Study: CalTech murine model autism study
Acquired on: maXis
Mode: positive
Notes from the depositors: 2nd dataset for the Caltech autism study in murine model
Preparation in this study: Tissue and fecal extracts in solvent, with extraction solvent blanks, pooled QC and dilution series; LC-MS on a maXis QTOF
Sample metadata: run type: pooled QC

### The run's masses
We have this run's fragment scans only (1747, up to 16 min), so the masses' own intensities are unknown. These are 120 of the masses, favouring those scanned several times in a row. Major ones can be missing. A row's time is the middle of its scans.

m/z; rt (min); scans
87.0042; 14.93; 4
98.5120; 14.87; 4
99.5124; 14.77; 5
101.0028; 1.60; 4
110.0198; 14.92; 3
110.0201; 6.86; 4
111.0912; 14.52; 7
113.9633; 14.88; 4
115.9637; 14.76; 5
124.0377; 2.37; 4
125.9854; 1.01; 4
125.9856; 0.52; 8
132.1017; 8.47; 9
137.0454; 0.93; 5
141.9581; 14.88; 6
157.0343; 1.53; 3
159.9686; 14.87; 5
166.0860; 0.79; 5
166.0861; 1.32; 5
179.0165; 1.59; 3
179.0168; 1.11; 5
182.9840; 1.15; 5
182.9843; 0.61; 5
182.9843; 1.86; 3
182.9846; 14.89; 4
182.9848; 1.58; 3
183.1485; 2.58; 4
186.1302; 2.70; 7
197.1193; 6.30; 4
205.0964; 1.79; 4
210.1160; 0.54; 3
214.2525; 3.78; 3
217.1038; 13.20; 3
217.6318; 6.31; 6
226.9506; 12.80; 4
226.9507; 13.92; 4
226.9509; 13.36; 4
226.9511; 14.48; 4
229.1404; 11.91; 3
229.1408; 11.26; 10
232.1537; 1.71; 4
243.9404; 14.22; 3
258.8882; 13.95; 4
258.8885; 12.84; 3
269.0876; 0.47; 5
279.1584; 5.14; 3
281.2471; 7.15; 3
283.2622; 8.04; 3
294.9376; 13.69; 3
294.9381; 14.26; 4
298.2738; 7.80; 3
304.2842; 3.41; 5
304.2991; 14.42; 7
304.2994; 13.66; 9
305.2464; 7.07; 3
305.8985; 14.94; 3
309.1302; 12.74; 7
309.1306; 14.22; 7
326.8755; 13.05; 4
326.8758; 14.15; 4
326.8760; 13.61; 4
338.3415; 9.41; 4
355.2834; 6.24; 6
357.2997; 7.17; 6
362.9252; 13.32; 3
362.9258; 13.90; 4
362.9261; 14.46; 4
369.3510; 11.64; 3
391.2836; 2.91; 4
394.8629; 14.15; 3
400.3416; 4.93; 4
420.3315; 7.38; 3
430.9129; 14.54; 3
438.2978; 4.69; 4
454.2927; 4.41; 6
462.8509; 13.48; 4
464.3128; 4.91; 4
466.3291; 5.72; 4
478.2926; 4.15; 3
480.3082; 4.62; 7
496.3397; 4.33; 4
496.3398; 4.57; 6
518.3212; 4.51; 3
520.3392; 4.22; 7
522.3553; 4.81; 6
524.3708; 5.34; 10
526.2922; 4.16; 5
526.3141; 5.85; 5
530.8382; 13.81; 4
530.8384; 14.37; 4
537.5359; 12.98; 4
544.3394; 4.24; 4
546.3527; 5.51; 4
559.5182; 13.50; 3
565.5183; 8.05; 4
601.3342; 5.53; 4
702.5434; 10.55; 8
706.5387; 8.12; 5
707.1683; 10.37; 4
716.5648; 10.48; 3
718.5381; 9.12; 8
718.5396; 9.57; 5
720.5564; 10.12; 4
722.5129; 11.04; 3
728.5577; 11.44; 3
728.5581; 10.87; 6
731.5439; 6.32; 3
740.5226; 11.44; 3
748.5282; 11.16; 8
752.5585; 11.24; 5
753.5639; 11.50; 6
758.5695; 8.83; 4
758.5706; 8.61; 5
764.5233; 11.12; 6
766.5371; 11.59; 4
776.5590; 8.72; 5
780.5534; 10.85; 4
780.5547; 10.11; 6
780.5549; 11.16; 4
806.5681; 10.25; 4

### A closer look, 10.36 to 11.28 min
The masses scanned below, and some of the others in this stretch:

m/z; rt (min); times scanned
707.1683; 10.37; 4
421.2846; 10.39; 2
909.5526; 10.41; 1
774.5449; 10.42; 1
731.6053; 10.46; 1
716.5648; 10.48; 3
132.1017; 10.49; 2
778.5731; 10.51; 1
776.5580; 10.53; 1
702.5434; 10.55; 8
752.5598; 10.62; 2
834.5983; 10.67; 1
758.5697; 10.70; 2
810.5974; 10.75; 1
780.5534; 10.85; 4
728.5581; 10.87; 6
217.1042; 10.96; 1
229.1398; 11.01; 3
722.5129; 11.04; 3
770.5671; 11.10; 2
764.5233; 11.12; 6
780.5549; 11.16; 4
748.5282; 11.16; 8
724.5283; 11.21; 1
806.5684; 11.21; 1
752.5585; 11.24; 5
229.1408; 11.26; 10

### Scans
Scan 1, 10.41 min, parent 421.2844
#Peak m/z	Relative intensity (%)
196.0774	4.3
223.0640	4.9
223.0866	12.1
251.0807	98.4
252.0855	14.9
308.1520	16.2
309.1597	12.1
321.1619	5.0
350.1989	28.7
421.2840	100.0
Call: Likely formula C27H36N2O2 ([M+H]+, ion C27H37N2O2+). Confidence 0.96. Class: Anthracenes.
Fragment ions: m/z 223.0866 C14H11N2O+; m/z 251.0807 C15H11N2O2+; m/z 309.1597 C19H21N2O2+; m/z 421.2840 C27H37N2O2+ precursor
Structure candidates for C27H36N2O2 [M+H]+, most likely first: 1-(2-ethylhexylamino)-4-(pentylamino)anthracene-9,10-dione, CCCCCNc1ccc(NCC(CC)CCCC)c2c1C(=O)c1ccccc1C2=O, p=0.10; CCCCCCCCNc1ccc(NCCCCC)c2c1C(=O)c1ccccc1C2=O (in silico), p=0.09; CCCCC(CC)CNc1ccc(NCCC(C)C)c2c1C(=O)c1ccccc1C2=O, p=0.09; other, p=0.72

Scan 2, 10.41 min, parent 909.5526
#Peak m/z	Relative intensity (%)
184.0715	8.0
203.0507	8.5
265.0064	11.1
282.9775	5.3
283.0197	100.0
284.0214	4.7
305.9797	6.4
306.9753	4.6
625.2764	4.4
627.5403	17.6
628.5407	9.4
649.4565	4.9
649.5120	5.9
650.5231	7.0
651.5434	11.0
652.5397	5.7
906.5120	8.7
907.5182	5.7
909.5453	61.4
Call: Tentatively the lipid PI 38:4 (C47H83O13P, [M+Na]+). This scan alone may not settle the call. Confidence 0.68.
Fragment ions: m/z 203.0507 C6H12NaO6+; m/z 625.2764 C29H47NaO11P+; m/z 627.5403 C36H77NaO4P+; m/z 909.5453 C47H83NaO13P+ precursor

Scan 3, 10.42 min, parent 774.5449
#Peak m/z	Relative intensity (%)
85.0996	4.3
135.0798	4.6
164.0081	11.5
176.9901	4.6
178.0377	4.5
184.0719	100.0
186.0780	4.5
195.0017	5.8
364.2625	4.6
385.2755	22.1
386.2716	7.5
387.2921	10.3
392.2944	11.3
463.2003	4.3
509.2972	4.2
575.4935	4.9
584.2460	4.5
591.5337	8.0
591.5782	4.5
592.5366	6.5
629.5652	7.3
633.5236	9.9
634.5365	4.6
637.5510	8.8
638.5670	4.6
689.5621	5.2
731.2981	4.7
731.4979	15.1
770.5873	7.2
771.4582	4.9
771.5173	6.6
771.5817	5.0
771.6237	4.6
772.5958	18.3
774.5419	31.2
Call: Tentative composition C45H77NO7P+. Confidence 0.58.
Fragment ions: m/z 135.0798 C9H11O+; m/z 184.0719 C5H15NO4P+; m/z 591.5337 C38H71O4+; m/z 633.5236 C43H69O3+; m/z 731.4979 C43H72O7P+; m/z 774.5419 C45H77NO7P+ precursor

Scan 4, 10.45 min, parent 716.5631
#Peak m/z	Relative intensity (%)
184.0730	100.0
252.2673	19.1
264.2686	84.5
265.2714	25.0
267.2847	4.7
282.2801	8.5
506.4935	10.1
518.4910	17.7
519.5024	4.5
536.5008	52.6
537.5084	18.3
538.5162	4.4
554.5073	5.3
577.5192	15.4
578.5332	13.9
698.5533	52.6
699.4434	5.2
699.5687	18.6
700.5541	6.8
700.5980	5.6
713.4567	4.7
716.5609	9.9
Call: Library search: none. Ranked ion formulas (unconfirmed): C47H74NO4+, score 0.34. Mass differences fit H2O to 698.5533, C6H12O6 to 536.5008.

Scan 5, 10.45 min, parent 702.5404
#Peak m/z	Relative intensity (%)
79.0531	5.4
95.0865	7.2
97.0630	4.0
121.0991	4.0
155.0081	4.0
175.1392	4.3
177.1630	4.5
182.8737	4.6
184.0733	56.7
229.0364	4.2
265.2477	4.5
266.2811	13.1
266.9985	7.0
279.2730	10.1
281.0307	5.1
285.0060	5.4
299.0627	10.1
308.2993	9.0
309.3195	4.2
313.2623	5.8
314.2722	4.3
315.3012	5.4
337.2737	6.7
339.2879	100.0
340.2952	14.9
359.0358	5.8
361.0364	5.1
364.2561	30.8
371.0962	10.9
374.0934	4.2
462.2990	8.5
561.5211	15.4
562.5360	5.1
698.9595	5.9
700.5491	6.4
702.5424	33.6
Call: The ion is C39H77NO7P+. Confidence 1.00. Class: Glycerophospholipids.
Fragment ions: m/z 79.0531 C6H7+; m/z 95.0865 C7H11+; m/z 177.1630 C13H21+; m/z 184.0733 C5H15NO4P+; m/z 337.2737 C21H37O3+; m/z 339.2879 C21H39O3+; m/z 462.2990 C23H45NO6P+; m/z 561.5211 C37H69O3+; m/z 702.5424 C39H77NO7P+ precursor

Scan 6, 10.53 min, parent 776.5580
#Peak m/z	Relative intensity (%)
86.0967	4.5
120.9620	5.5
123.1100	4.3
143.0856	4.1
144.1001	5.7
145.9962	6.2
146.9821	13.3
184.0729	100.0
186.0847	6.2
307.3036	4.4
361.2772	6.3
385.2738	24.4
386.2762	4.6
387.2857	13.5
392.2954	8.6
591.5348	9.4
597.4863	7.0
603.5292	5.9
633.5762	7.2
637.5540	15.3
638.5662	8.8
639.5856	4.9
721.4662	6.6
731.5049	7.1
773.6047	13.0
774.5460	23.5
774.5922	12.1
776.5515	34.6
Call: Tentative composition C45H79NO7P+. This scan alone may not settle the call. Confidence 0.81.
Fragment ions: m/z 86.0967 C5H12N+; m/z 143.0856 C11H11+; m/z 184.0729 C5H15NO4P+; m/z 385.2738 C25H37O3+; m/z 387.2857 C25H39O3+; m/z 392.2954 C27H38NO+; m/z 591.5348 C38H71O4+; m/z 637.5540 C43H73O3+; m/z 731.5049 C43H72O7P+

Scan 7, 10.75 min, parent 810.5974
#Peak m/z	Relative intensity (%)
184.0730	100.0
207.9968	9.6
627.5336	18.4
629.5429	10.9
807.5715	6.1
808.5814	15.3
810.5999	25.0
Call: Likely formula C46H84NO8P ([M+H]+, ion C46H85NO8P+). Confidence 0.93. Class: Glycerophospholipids.
Fragment ions: m/z 184.0730 C5H15NO4P+; m/z 627.5336 C41H71O4+; m/z 810.5999 C46H85NO8P+ precursor

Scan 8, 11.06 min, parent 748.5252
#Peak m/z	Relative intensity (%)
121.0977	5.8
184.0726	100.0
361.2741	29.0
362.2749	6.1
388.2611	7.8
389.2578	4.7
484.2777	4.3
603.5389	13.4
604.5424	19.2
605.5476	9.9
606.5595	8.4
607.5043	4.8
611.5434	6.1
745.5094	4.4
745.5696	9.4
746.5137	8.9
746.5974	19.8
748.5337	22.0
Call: Tentative composition C43H75NO7P+. Confidence 0.75. Class: Glycerophospholipids.
Fragment ions: m/z 184.0726 C5H15NO4P+; m/z 361.2741 C23H37O3+; m/z 484.2777 C25H43NO6P+; m/z 604.5424 C42H70NO+; m/z 605.5476 C39H73O4+; m/z 606.5595 C42H72NO+; m/z 611.5434 C41H71O3+; m/z 748.5337 C43H75NO7P+ precursor

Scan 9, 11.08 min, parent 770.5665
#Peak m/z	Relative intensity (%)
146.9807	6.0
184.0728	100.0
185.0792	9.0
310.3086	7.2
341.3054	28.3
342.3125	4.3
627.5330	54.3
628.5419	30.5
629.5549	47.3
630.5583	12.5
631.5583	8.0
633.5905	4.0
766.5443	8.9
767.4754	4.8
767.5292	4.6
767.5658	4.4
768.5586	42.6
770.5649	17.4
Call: The ion is C43H81NO8P+. Confidence 0.95. Class: Glycerophospholipids.
Fragment ions: m/z 184.0728 C5H15NO4P+; m/z 185.0792 C9H13O4+; m/z 310.3086 C20H40NO+; m/z 341.3054 C21H41O3+; m/z 627.5330 C41H71O4+; m/z 628.5419 C37H75NO4P+; m/z 770.5649 C43H81NO8P+ precursor

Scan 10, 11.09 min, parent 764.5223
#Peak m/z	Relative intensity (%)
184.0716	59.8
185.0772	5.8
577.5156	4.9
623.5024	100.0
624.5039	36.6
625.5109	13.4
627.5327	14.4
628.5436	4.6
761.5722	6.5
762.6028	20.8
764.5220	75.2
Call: The ion is C43H75NO8P+. Confidence 0.99.
Fragment ions: m/z 184.0716 C5H15NO4P+; m/z 577.5156 C37H69O4+; m/z 623.5024 C41H67O4+; m/z 627.5327 C41H71O4+; m/z 764.5220 C43H75NO8P+ precursor

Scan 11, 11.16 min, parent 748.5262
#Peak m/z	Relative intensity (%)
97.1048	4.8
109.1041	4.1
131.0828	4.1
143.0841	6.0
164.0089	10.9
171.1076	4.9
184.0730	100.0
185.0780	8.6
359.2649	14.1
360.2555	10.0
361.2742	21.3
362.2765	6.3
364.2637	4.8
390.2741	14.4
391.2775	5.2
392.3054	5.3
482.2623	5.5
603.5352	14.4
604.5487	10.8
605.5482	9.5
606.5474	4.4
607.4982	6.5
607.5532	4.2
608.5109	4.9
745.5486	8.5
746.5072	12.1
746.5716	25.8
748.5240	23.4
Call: The ion is C43H75NO7P+. Confidence 0.96. Class: Glycerophospholipids.
Fragment ions: m/z 143.0841 C11H11+; m/z 184.0730 C5H15NO4P+; m/z 360.2555 C22H34NO3+; m/z 361.2742 C23H37O3+; m/z 364.2637 C25H34NO+; m/z 390.2741 C20H41NO4P+; m/z 482.2623 C25H41NO6P+; m/z 603.5352 C39H71O4+; m/z 604.5487 C42H70NO+; m/z 605.5482 C39H73O4+; m/z 606.5474 C38H72NO4+; m/z 748.5240 C43H75NO7P+ precursor

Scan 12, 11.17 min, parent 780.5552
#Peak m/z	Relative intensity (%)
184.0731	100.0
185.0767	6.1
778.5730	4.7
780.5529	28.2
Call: Likely formula C44H78NO8P ([M+H]+, ion C44H79NO8P+). Confidence 0.98. Class: Glycerophospholipids.
Fragment ions: m/z 184.0731 C5H15NO4P+; m/z 780.5529 C44H79NO8P+ precursor

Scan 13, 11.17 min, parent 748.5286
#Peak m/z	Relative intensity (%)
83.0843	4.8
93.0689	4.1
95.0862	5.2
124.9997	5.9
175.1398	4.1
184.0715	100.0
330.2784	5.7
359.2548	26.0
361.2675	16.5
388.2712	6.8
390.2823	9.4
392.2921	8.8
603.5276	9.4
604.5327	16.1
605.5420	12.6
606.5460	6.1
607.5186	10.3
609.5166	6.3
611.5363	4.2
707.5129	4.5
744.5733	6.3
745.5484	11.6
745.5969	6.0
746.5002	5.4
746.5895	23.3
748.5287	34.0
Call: The ion is C43H75NO7P+. Confidence 0.91.
Fragment ions: m/z 83.0843 C6H11+; m/z 93.0689 C7H9+; m/z 95.0862 C7H11+; m/z 124.9997 C2H6O4P+; m/z 184.0715 C5H15NO4P+; m/z 330.2784 C22H36NO+; m/z 359.2548 C23H35O3+; m/z 607.5186 C38H72O3P+; m/z 611.5363 C41H71O3+; m/z 748.5287 C43H75NO7P+ precursor

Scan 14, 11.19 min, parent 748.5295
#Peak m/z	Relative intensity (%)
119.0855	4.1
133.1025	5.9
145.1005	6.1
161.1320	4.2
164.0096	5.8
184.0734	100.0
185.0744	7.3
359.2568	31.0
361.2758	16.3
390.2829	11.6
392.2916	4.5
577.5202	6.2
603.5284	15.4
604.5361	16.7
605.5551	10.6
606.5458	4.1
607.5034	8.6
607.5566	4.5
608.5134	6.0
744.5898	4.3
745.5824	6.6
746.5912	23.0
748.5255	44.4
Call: The ion is C43H75NO7P+. Confidence 0.95. Class: Glycerophospholipids.
Fragment ions: m/z 119.0855 C9H11+; m/z 145.1005 C11H13+; m/z 161.1320 C12H17+; m/z 164.0096 C4H7NO4P+; m/z 184.0734 C5H15NO4P+; m/z 359.2568 C23H35O3+; m/z 577.5202 C37H69O4+; m/z 606.5458 C38H72NO4+; m/z 608.5134 C37H71NO3P+; m/z 748.5255 C43H75NO7P+ precursor

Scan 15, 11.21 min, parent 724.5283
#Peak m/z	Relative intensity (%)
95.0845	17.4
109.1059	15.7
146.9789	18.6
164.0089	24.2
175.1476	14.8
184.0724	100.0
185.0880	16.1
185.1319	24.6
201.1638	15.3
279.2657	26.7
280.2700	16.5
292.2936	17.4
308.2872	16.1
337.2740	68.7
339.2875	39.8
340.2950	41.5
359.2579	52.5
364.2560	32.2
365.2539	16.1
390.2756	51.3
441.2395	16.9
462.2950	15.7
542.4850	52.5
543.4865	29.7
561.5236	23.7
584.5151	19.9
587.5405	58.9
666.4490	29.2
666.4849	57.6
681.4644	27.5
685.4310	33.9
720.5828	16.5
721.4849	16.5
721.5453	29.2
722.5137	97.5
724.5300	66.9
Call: Tentative composition C41H75NO7P+. This scan alone may not settle the call. Confidence 0.78.
Fragment ions: m/z 95.0845 C7H11+; m/z 175.1476 C13H19+; m/z 184.0724 C5H15NO4P+; m/z 185.1319 C14H17+; m/z 201.1638 C15H21+; m/z 279.2657 C19H35O+; m/z 337.2740 C21H37O3+; m/z 339.2875 C21H39O3+; m/z 359.2579 C23H35O3+; m/z 441.2395 C23H38O6P+; m/z 462.2950 C23H45NO6P+; m/z 543.4865 C33H68O3P+; m/z 561.5236 C37H69O3+; m/z 584.5151 C35H71NO3P+; m/z 587.5405 C39H71O3+; m/z 666.4490 C37H65NO7P+; m/z 666.4849 C38H69NO6P+; m/z 724.5300 C41H75NO7P+ precursor

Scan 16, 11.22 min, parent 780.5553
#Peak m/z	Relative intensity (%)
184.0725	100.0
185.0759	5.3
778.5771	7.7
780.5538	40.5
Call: PC 36:5, C44H78NO8P, [M+H]+; phosphatidylcholine by its class-specific fragments.
Fragment ions: m/z 184.0725 C5H15NO4P+; m/z 780.5538 C44H79NO8P+ precursor

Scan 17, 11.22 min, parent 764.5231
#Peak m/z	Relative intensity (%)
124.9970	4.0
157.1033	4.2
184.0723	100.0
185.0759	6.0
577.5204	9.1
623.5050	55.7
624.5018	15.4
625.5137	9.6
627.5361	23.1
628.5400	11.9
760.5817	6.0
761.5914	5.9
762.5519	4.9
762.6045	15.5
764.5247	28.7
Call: The ion is C43H75NO8P+. Confidence 0.99. Class: Glycerophospholipids.
Fragment ions: m/z 184.0723 C5H15NO4P+; m/z 623.5050 C41H67O4+; m/z 627.5361 C41H71O4+; m/z 764.5247 C43H75NO8P+ precursor

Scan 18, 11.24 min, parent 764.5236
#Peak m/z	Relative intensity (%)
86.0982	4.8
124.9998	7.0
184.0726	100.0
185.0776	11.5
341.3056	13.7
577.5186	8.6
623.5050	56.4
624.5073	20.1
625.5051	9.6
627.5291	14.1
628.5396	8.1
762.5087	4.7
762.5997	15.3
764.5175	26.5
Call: The ion is C43H75NO8P+. Confidence 0.99. Class: Glycerophospholipids.
Fragment ions: m/z 124.9998 C2H6O4P+; m/z 184.0726 C5H15NO4P+; m/z 341.3056 C21H41O3+; m/z 577.5186 C37H69O4+; m/z 623.5050 C41H67O4+; m/z 764.5175 C43H75NO8P+ precursor

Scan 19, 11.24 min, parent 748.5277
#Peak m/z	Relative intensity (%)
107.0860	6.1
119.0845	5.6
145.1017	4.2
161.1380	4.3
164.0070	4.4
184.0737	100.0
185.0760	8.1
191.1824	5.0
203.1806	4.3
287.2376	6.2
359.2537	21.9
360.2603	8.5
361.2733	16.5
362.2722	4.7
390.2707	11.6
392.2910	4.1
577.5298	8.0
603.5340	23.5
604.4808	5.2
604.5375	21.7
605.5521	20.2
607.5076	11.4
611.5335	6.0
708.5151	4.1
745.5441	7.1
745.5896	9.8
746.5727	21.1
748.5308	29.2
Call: The ion is C43H75NO7P+. Confidence 0.97. Class: Glycerophospholipids.
Fragment ions: m/z 107.0860 C8H11+; m/z 119.0845 C9H11+; m/z 145.1017 C11H13+; m/z 184.0737 C5H15NO4P+; m/z 203.1806 C15H23+; m/z 287.2376 C20H31O+; m/z 361.2733 C23H37O3+; m/z 577.5298 C41H69O+; m/z 603.5340 C39H71O4+; m/z 607.5076 C41H67O3+; m/z 748.5308 C43H75NO7P+ precursor

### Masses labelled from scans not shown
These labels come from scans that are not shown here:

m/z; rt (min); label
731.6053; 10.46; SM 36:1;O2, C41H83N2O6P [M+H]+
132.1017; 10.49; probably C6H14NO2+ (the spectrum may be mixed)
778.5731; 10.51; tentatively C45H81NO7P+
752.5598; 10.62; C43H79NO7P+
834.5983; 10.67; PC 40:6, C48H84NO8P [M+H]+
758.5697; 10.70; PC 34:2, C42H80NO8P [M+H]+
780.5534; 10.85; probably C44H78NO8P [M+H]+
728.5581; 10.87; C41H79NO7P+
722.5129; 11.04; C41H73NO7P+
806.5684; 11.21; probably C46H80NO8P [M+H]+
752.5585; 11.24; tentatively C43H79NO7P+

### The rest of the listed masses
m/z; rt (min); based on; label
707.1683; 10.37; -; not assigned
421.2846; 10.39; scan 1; probably C27H36N2O2 [M+H]+
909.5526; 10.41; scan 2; tentatively PI 38:4, C47H83O13P [M+Na]+
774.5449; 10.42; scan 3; tentatively C45H77NO7P+
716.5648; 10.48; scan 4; not assigned
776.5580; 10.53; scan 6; tentatively C45H79NO7P+
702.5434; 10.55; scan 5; C39H77NO7P+
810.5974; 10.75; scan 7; probably C46H84NO8P [M+H]+
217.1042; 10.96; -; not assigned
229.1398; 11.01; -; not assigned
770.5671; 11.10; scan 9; C43H81NO8P+
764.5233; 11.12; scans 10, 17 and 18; C43H75NO8P+
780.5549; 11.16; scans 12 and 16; PC 36:5, C44H78NO8P [M+H]+
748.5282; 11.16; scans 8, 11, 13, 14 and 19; tentatively C43H75NO7P+
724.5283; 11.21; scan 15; tentatively C41H75NO7P+
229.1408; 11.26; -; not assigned